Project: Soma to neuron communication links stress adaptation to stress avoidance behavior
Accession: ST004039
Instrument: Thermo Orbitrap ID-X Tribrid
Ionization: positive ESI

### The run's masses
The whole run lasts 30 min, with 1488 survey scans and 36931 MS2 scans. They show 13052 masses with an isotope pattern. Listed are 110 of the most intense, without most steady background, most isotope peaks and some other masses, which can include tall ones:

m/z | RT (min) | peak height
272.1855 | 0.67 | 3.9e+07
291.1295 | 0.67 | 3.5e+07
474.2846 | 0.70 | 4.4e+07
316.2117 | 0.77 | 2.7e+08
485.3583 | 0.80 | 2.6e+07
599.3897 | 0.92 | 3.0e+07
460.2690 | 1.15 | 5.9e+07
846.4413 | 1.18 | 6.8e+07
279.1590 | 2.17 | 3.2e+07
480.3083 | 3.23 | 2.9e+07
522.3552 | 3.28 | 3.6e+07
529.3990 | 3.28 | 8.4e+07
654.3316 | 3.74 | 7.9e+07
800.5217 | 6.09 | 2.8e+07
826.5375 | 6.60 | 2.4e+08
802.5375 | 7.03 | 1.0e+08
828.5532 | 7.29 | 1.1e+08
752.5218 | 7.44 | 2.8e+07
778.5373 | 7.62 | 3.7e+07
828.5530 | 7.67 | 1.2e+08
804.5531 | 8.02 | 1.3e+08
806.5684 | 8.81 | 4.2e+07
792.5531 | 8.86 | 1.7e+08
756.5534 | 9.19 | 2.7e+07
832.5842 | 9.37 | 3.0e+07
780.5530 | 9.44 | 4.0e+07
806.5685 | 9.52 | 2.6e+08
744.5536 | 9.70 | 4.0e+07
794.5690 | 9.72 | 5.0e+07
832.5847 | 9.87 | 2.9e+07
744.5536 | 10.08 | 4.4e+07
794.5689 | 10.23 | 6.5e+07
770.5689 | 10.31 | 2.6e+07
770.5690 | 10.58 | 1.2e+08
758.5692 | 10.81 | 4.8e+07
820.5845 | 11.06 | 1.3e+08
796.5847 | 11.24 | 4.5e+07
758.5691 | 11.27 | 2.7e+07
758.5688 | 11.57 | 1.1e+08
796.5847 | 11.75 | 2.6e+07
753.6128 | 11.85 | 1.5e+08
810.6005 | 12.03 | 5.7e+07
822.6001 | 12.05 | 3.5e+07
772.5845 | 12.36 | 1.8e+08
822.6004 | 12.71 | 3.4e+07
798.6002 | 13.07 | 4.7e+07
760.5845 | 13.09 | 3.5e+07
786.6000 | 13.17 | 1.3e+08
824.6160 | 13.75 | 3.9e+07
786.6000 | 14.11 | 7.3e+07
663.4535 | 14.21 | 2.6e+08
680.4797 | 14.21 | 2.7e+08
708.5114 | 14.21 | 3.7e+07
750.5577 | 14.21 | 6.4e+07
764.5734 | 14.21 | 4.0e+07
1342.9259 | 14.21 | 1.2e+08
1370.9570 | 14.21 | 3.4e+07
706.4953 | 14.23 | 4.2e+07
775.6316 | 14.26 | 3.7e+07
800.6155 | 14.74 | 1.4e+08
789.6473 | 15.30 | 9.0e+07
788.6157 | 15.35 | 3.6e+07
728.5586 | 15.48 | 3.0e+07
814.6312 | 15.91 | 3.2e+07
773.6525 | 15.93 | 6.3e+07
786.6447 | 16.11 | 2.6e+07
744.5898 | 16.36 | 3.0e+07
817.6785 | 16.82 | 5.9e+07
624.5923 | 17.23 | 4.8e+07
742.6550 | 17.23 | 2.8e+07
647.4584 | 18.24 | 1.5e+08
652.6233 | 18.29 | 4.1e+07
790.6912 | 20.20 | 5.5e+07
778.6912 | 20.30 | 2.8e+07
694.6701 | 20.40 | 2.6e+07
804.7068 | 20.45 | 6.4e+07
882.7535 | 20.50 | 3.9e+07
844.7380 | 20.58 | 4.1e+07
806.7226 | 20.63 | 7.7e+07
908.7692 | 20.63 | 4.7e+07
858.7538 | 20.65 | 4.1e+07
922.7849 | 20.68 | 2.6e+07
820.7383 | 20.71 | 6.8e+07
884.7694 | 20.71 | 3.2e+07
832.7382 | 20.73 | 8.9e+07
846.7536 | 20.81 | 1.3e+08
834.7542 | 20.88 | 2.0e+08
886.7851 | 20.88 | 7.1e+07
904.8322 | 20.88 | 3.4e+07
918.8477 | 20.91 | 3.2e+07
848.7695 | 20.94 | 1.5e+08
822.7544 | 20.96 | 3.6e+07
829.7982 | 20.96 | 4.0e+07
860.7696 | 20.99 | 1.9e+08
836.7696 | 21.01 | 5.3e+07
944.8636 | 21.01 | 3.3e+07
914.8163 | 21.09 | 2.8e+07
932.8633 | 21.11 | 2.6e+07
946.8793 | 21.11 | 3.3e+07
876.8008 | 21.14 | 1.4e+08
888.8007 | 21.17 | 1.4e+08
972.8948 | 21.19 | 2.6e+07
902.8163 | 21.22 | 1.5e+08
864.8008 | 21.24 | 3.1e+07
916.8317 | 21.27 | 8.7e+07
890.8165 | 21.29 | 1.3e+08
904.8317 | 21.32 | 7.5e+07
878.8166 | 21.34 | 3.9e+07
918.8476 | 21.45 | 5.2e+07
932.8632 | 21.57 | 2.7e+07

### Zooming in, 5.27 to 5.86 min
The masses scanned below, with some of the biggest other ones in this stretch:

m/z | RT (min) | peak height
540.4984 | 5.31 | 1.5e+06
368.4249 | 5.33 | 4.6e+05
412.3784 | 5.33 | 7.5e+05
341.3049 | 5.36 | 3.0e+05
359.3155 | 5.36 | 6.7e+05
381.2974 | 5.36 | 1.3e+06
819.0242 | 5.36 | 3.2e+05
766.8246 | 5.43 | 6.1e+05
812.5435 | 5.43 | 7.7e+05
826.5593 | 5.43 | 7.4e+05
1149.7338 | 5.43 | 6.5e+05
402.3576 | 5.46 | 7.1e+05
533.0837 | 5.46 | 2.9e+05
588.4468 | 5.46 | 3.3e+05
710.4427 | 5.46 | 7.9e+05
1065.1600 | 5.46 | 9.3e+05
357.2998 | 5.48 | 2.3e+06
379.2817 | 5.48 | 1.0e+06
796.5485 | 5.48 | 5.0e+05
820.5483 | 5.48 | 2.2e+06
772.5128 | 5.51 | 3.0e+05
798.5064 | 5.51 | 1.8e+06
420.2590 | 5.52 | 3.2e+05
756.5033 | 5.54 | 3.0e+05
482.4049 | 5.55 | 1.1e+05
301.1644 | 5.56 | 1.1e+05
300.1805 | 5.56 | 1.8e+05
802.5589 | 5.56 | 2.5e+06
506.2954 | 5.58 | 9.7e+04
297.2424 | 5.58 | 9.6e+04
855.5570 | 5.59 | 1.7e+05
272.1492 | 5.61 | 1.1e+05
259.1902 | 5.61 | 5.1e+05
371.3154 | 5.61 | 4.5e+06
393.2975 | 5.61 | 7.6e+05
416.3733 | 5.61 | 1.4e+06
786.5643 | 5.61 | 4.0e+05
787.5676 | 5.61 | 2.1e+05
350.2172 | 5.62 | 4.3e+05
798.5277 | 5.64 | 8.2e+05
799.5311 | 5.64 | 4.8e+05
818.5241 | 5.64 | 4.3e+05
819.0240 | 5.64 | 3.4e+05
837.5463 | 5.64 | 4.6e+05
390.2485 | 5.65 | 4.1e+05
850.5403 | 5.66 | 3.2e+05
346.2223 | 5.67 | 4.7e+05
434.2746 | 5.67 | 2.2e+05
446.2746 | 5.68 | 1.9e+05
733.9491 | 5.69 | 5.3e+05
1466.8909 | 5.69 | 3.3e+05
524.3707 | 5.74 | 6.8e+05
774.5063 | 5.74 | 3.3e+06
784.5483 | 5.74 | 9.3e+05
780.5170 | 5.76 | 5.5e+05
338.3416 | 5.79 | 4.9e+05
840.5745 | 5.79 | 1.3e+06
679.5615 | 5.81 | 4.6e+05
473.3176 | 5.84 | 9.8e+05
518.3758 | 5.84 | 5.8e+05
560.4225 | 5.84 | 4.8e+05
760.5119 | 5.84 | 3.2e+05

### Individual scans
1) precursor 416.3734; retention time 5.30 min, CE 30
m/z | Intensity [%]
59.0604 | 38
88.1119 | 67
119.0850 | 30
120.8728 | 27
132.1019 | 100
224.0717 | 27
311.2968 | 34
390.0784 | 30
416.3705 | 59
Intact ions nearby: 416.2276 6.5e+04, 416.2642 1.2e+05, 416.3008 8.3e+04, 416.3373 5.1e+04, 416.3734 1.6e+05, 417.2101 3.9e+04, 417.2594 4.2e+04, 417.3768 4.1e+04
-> Best ion formula, uncertain: C24H50NO4+. This scan alone may not settle the call. Confidence 0.77. The spectrum may be mixed.
Chance of each structure for C24H49NO4 [M+H]+:
CCCCCCCCCCCCCCCCCC(=O)OCCN(CCO)CCO: 11%
none of these: 89%
Peaks:
88.1119 = C5H14N+
119.0850 = C9H11+
132.1019 = C6H14NO2+
416.3705 = precursor

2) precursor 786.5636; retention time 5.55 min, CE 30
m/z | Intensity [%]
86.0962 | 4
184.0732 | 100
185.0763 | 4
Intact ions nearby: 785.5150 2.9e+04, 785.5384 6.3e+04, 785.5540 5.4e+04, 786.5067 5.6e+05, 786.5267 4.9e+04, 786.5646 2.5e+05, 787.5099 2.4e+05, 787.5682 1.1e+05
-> Best ion formula, uncertain: C43H81NO9P+. The spectrum may be mixed.
Peaks:
184.0732 = C5H15NO4P+

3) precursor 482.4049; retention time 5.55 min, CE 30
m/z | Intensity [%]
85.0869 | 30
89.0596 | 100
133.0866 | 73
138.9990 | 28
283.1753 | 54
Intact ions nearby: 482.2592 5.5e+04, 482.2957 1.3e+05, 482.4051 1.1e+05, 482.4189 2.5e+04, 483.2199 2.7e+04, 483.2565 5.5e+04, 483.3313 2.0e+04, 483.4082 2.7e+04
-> Likely formula C25H52O7 ([M+NH4]+, ion C25H56NO7+). This scan alone may not settle the call. Confidence 0.87. The spectrum may be mixed.
Chance of each structure for C25H52O7 [M+NH4]+:
CCCCCCCCCCCCCOCCOCCOCCOCCOCCOCCO: 25%
CCCCCCCCCCCC(C)OCCOCCOCCOCCOCCOCCO (in silico): 5%
none of these: 70%
Peaks:
283.1753 = C12H27O7+

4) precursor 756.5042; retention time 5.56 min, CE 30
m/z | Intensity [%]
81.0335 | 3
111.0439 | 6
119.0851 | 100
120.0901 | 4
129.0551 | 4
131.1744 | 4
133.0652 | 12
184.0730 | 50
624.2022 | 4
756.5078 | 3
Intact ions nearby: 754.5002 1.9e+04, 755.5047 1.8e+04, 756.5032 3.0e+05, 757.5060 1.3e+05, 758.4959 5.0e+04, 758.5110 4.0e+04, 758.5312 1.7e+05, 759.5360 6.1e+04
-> Small ions: 119.0851 C9H11+, 111.0439 C6H7O2+. No formula scored well. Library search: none.

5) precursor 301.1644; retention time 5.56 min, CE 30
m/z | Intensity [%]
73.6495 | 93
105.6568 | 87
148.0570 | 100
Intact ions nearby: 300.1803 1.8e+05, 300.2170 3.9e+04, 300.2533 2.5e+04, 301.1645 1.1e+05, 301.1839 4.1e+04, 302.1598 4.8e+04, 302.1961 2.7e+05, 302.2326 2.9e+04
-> Best ion formula, uncertain: C15H25O6+. This ion alone may not settle the call. Much of the strong signal is not assigned to this ion.

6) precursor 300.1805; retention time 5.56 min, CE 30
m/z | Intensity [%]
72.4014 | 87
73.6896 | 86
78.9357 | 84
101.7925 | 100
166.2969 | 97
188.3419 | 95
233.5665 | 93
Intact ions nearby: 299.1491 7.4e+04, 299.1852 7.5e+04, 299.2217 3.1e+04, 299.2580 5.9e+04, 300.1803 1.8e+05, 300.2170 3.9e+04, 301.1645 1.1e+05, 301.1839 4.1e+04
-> Composition C15H26NO5+; not identified further. This scan alone may not settle the call. Much of the strong signal is not assigned to this ion.

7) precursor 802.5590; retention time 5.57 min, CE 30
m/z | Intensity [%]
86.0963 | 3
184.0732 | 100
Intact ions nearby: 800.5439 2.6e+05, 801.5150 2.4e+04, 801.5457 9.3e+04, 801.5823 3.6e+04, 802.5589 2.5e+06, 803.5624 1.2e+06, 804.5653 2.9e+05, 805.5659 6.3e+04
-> Best ion formula, uncertain: C43H81NO10P+.
Peaks:
184.0732 = C5H15NO4P+

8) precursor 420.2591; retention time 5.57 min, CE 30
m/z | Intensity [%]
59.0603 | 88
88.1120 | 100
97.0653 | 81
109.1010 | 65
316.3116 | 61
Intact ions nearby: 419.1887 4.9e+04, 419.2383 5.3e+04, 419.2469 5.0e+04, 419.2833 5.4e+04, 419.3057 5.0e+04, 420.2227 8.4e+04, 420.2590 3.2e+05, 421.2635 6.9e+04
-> Best ion formula, uncertain: C20H38NO8+. Confidence 0.54.
Peaks:
88.1120 = C5H14N+
97.0653 = C6H9O+
109.1010 = C8H13+

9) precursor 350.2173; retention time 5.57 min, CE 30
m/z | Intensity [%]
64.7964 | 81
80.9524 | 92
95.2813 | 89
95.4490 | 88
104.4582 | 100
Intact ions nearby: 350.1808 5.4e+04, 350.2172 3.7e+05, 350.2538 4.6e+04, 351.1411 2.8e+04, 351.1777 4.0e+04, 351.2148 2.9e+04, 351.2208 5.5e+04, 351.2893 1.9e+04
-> Best ion formula, uncertain: C16H32NO7+. This ion alone may not settle the call. Much of the strong signal is not assigned to this ion.

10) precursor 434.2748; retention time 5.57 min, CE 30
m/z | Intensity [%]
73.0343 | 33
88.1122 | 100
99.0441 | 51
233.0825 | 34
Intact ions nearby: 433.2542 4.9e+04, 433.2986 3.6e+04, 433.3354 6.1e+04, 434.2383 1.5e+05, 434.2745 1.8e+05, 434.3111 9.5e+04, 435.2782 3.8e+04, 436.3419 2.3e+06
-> Best ion formula, uncertain: C21H40NO8+. This scan alone may not settle the call. Confidence 0.83. The spectrum may be mixed.
Peaks:
88.1122 = C5H14N+
99.0441 = C5H7O2+

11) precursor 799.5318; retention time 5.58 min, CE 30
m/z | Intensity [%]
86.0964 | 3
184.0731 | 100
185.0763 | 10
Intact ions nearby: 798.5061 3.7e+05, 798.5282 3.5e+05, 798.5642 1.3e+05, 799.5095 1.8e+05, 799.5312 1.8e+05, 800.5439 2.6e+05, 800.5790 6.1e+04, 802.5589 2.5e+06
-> Best ion formula, uncertain: C43H77NO10P+. What was isolated is the M+1 isotope of that ion. Confidence 0.87. The spectrum may be mixed.

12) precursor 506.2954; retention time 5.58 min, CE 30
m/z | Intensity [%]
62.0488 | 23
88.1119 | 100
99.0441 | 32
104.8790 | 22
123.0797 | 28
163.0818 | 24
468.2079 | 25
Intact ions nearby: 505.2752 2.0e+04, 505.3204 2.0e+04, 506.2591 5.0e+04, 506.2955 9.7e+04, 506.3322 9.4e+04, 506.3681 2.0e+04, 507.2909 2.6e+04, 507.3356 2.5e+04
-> Small ions: 123.0797 C8H11O+, 99.0441 C5H7O2+, 88.1119 C5H14N+. No formula scored well. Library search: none. The spectrum may be mixed.

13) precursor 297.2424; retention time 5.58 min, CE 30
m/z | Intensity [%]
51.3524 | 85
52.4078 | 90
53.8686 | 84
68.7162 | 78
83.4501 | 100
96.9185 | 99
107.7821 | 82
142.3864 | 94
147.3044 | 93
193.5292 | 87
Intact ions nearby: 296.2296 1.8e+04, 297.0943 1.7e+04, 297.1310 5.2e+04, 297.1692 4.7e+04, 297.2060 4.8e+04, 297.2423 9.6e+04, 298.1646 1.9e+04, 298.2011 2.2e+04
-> Best ion formula, uncertain: C18H33O3+. This scan alone may not settle the call. Much of the strong signal is not assigned to this ion. The spectrum may be mixed.

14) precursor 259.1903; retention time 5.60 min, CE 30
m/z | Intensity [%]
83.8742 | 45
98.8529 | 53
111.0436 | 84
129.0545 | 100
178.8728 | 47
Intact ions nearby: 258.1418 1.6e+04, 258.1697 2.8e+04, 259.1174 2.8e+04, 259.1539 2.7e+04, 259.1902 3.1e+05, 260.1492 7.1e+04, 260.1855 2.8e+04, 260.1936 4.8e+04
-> Likely formula C14H26O4 ([M+H]+, ion C14H27O4+). Confidence 0.74.
Chance of each structure for C14H26O4 [M+H]+:
dibutyladipate, CCCCOC(=O)CCCCC(=O)OCCCC: 32%
Diisobutyl adipate, CC(C)COC(=O)CCCCC(=O)OCC(C)C: 9%
none of these: 59%
Peaks:
111.0436 = C6H7O2+
129.0545 = C6H9O3+

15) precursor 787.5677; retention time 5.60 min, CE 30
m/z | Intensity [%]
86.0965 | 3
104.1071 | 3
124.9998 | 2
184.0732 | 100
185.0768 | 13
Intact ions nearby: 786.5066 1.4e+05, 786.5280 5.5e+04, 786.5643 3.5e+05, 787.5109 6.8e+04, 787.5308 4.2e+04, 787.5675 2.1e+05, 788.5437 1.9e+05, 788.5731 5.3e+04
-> Best ion formula, uncertain: C43H81NO9P+.

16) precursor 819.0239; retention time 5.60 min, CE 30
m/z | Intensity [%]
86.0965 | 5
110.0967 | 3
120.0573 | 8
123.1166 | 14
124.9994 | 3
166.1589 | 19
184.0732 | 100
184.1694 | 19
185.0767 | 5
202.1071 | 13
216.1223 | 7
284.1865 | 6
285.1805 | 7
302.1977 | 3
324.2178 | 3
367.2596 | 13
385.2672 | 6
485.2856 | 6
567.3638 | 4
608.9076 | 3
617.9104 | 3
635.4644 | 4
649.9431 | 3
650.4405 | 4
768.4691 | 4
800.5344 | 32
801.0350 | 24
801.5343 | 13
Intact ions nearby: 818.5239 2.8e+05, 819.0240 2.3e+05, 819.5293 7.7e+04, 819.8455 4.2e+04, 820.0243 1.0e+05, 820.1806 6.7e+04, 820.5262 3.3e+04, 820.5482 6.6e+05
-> Small ions: 166.1589 C11H20N+, 123.1166 C9H15+, 86.0965 C5H12N+. No formula scored well. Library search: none. The spectrum may be mixed.

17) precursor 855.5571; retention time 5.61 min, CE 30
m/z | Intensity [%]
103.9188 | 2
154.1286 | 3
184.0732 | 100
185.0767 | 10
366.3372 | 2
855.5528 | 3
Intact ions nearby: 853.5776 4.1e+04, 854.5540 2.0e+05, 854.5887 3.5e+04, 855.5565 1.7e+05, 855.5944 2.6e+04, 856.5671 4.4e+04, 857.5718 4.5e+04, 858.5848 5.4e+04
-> [M+H]+ of C46H80NO11P; a weak lead is PC(18:4(6Z,9Z,12Z,15Z)/PGF1alpha), CCC=CCC=CCC=CCC=CCCCCC(=O)OCC(COP(=O)([O-])OCC[N+](C)(C)C)OC(=O)CCCCCCC1C(O)CC(O)C1C=CC(O)CCCCC or something close to it. What was isolated is the M+1 isotope of that ion. Confidence 0.50.

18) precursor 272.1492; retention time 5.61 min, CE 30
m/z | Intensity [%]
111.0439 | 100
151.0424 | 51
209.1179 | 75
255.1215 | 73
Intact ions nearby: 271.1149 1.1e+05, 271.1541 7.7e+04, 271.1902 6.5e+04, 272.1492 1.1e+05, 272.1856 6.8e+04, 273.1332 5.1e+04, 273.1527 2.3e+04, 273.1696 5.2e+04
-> Best ion formula, uncertain: C13H22NO5+. Confidence 0.74.
Peaks:
111.0439 = C6H7O2+
255.1215 = C13H19O5+ loss of NH3

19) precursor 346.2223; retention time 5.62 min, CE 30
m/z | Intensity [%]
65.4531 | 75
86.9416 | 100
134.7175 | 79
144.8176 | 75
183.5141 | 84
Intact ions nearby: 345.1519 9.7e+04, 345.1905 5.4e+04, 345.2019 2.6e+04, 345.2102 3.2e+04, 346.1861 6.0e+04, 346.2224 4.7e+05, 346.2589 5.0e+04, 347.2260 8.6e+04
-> Best ion formula, uncertain: C17H32NO6+. This scan alone may not settle the call. Much of the strong signal is not assigned to this ion.

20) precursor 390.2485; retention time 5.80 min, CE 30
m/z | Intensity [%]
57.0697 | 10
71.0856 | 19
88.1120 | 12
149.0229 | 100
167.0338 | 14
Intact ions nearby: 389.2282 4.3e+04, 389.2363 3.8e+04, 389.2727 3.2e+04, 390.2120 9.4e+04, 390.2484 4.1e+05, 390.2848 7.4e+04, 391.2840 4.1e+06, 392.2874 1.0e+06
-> Best ion formula, uncertain: C19H36NO7+. This ion alone may not settle the call. Confidence 0.68.
Peaks:
57.0697 = C4H9+
71.0856 = C5H11+
88.1120 = C5H14N+
149.0229 = C8H5O3+
167.0338 = C8H7O4+

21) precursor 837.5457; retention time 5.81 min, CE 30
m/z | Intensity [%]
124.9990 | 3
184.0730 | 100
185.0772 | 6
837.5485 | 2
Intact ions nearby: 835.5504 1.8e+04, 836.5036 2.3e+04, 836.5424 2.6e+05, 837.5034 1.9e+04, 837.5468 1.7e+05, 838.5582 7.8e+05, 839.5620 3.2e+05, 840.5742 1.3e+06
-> A weak lead: PC 38:7;O2, C46H78NO10P, [M+H]+. What was isolated is the M+1 isotope of that ion. Confidence 0.67.

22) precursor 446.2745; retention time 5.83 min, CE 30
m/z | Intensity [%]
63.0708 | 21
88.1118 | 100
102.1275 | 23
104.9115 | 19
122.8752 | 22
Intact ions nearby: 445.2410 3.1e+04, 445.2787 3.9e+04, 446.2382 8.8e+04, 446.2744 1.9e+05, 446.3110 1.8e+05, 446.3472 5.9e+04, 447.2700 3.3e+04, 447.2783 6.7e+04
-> Small ions: 102.1275 C6H16N+, 88.1118 C5H14N+. Ranked ion formulas (unconfirmed): C22H40NO8+ 0.24. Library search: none. The spectrum may be mixed.

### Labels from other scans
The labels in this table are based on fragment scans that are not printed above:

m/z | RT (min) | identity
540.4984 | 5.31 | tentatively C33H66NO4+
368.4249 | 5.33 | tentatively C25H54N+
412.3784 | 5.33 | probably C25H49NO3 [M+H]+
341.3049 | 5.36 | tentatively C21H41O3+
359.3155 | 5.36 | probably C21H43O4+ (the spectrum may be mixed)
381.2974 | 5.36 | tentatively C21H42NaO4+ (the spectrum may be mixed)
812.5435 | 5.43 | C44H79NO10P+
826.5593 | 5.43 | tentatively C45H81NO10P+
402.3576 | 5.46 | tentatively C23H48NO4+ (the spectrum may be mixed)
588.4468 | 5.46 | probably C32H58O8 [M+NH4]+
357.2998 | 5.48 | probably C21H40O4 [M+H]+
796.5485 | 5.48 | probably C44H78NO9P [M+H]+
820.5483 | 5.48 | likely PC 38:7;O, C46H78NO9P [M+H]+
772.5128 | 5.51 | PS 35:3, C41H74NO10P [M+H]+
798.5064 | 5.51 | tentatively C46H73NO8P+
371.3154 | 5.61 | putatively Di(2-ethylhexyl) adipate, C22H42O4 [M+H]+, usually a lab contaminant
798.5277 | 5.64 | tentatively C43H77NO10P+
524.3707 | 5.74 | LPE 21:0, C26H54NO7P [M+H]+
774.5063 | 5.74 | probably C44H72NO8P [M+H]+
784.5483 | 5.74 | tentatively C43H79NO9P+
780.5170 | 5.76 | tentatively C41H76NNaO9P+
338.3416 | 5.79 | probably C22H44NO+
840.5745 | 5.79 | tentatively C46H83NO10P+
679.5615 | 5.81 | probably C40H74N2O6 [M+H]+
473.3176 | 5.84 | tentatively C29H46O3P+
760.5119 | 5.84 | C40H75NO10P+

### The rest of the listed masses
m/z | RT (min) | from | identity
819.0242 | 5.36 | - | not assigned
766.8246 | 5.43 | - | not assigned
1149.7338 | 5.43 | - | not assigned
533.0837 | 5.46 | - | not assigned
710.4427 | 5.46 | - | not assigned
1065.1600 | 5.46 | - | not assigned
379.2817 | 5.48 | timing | probably [M+Na]+ of the molecule that gives 357.2998 (C21H40O4)
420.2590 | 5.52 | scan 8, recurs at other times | tentatively C20H38NO8+ (perhaps background, or a peak's tail)
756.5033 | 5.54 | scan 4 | not assigned
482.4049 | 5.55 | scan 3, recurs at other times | probably C25H52O7 [M+NH4]+ (the spectrum may be mixed) (perhaps background, or a peak's tail)
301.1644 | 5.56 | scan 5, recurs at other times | tentatively C15H25O6+ (the spectrum may be mixed) (perhaps background, or a peak's tail)
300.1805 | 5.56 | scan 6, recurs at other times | probably C15H26NO5+ (the spectrum may be mixed) (perhaps background, or a peak's tail)
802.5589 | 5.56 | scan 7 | tentatively C43H81NO10P+
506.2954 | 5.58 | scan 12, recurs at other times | not assigned (perhaps background, or a peak's tail)
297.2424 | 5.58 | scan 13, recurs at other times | tentatively C18H33O3+ (the spectrum may be mixed) (perhaps background, or a peak's tail)
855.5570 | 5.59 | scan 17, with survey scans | probably an isotope peak of 854.5536
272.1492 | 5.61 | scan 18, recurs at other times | tentatively C13H22NO5+ (perhaps background, or a peak's tail)
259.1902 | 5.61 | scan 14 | probably C14H26O4 [M+H]+
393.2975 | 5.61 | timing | probably [M+Na]+ of the molecule that gives 371.3154 (putatively Di(2-ethylhexyl) adipate), usually a lab contaminant
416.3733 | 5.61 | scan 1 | tentatively C24H50NO4+ (the spectrum may be mixed)
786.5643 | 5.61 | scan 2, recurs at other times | tentatively C43H81NO9P+ (the spectrum may be mixed) (perhaps background, or a peak's tail)
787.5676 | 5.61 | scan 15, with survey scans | probably an isotope peak of 786.5643
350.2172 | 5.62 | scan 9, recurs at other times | tentatively C16H32NO7+ (the spectrum may be mixed) (perhaps background, or a peak's tail)
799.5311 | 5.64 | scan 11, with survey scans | probably an isotope peak of 798.5277
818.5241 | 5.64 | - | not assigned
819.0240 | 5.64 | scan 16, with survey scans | probably an isotope peak of 818.5241
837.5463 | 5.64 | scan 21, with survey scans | probably an isotope peak of 836.5427
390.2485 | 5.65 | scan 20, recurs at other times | tentatively C19H36NO7+ (perhaps background, or a peak's tail)
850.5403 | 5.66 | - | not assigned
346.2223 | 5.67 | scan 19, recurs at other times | tentatively C17H32NO6+ (the spectrum may be mixed) (perhaps background, or a peak's tail)
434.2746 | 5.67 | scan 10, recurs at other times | tentatively C21H40NO8+ (the spectrum may be mixed) (perhaps background, or a peak's tail)
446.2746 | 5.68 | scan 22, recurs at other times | not assigned (perhaps background, or a peak's tail)
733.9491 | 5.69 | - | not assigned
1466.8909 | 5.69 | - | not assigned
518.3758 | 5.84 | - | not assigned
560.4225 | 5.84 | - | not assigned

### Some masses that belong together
- At 5.48 min, 2 masses probably come from one molecule, C21H40O4: 357.2998 [M+H]+ and 379.2817 [M+Na]+.
- At 5.61 min, 2 masses probably come from one molecule, putatively Di(2-ethylhexyl) adipate (C22H42O4), usually a lab contaminant: 371.3154 [M+H]+ and 393.2975 [M+Na]+.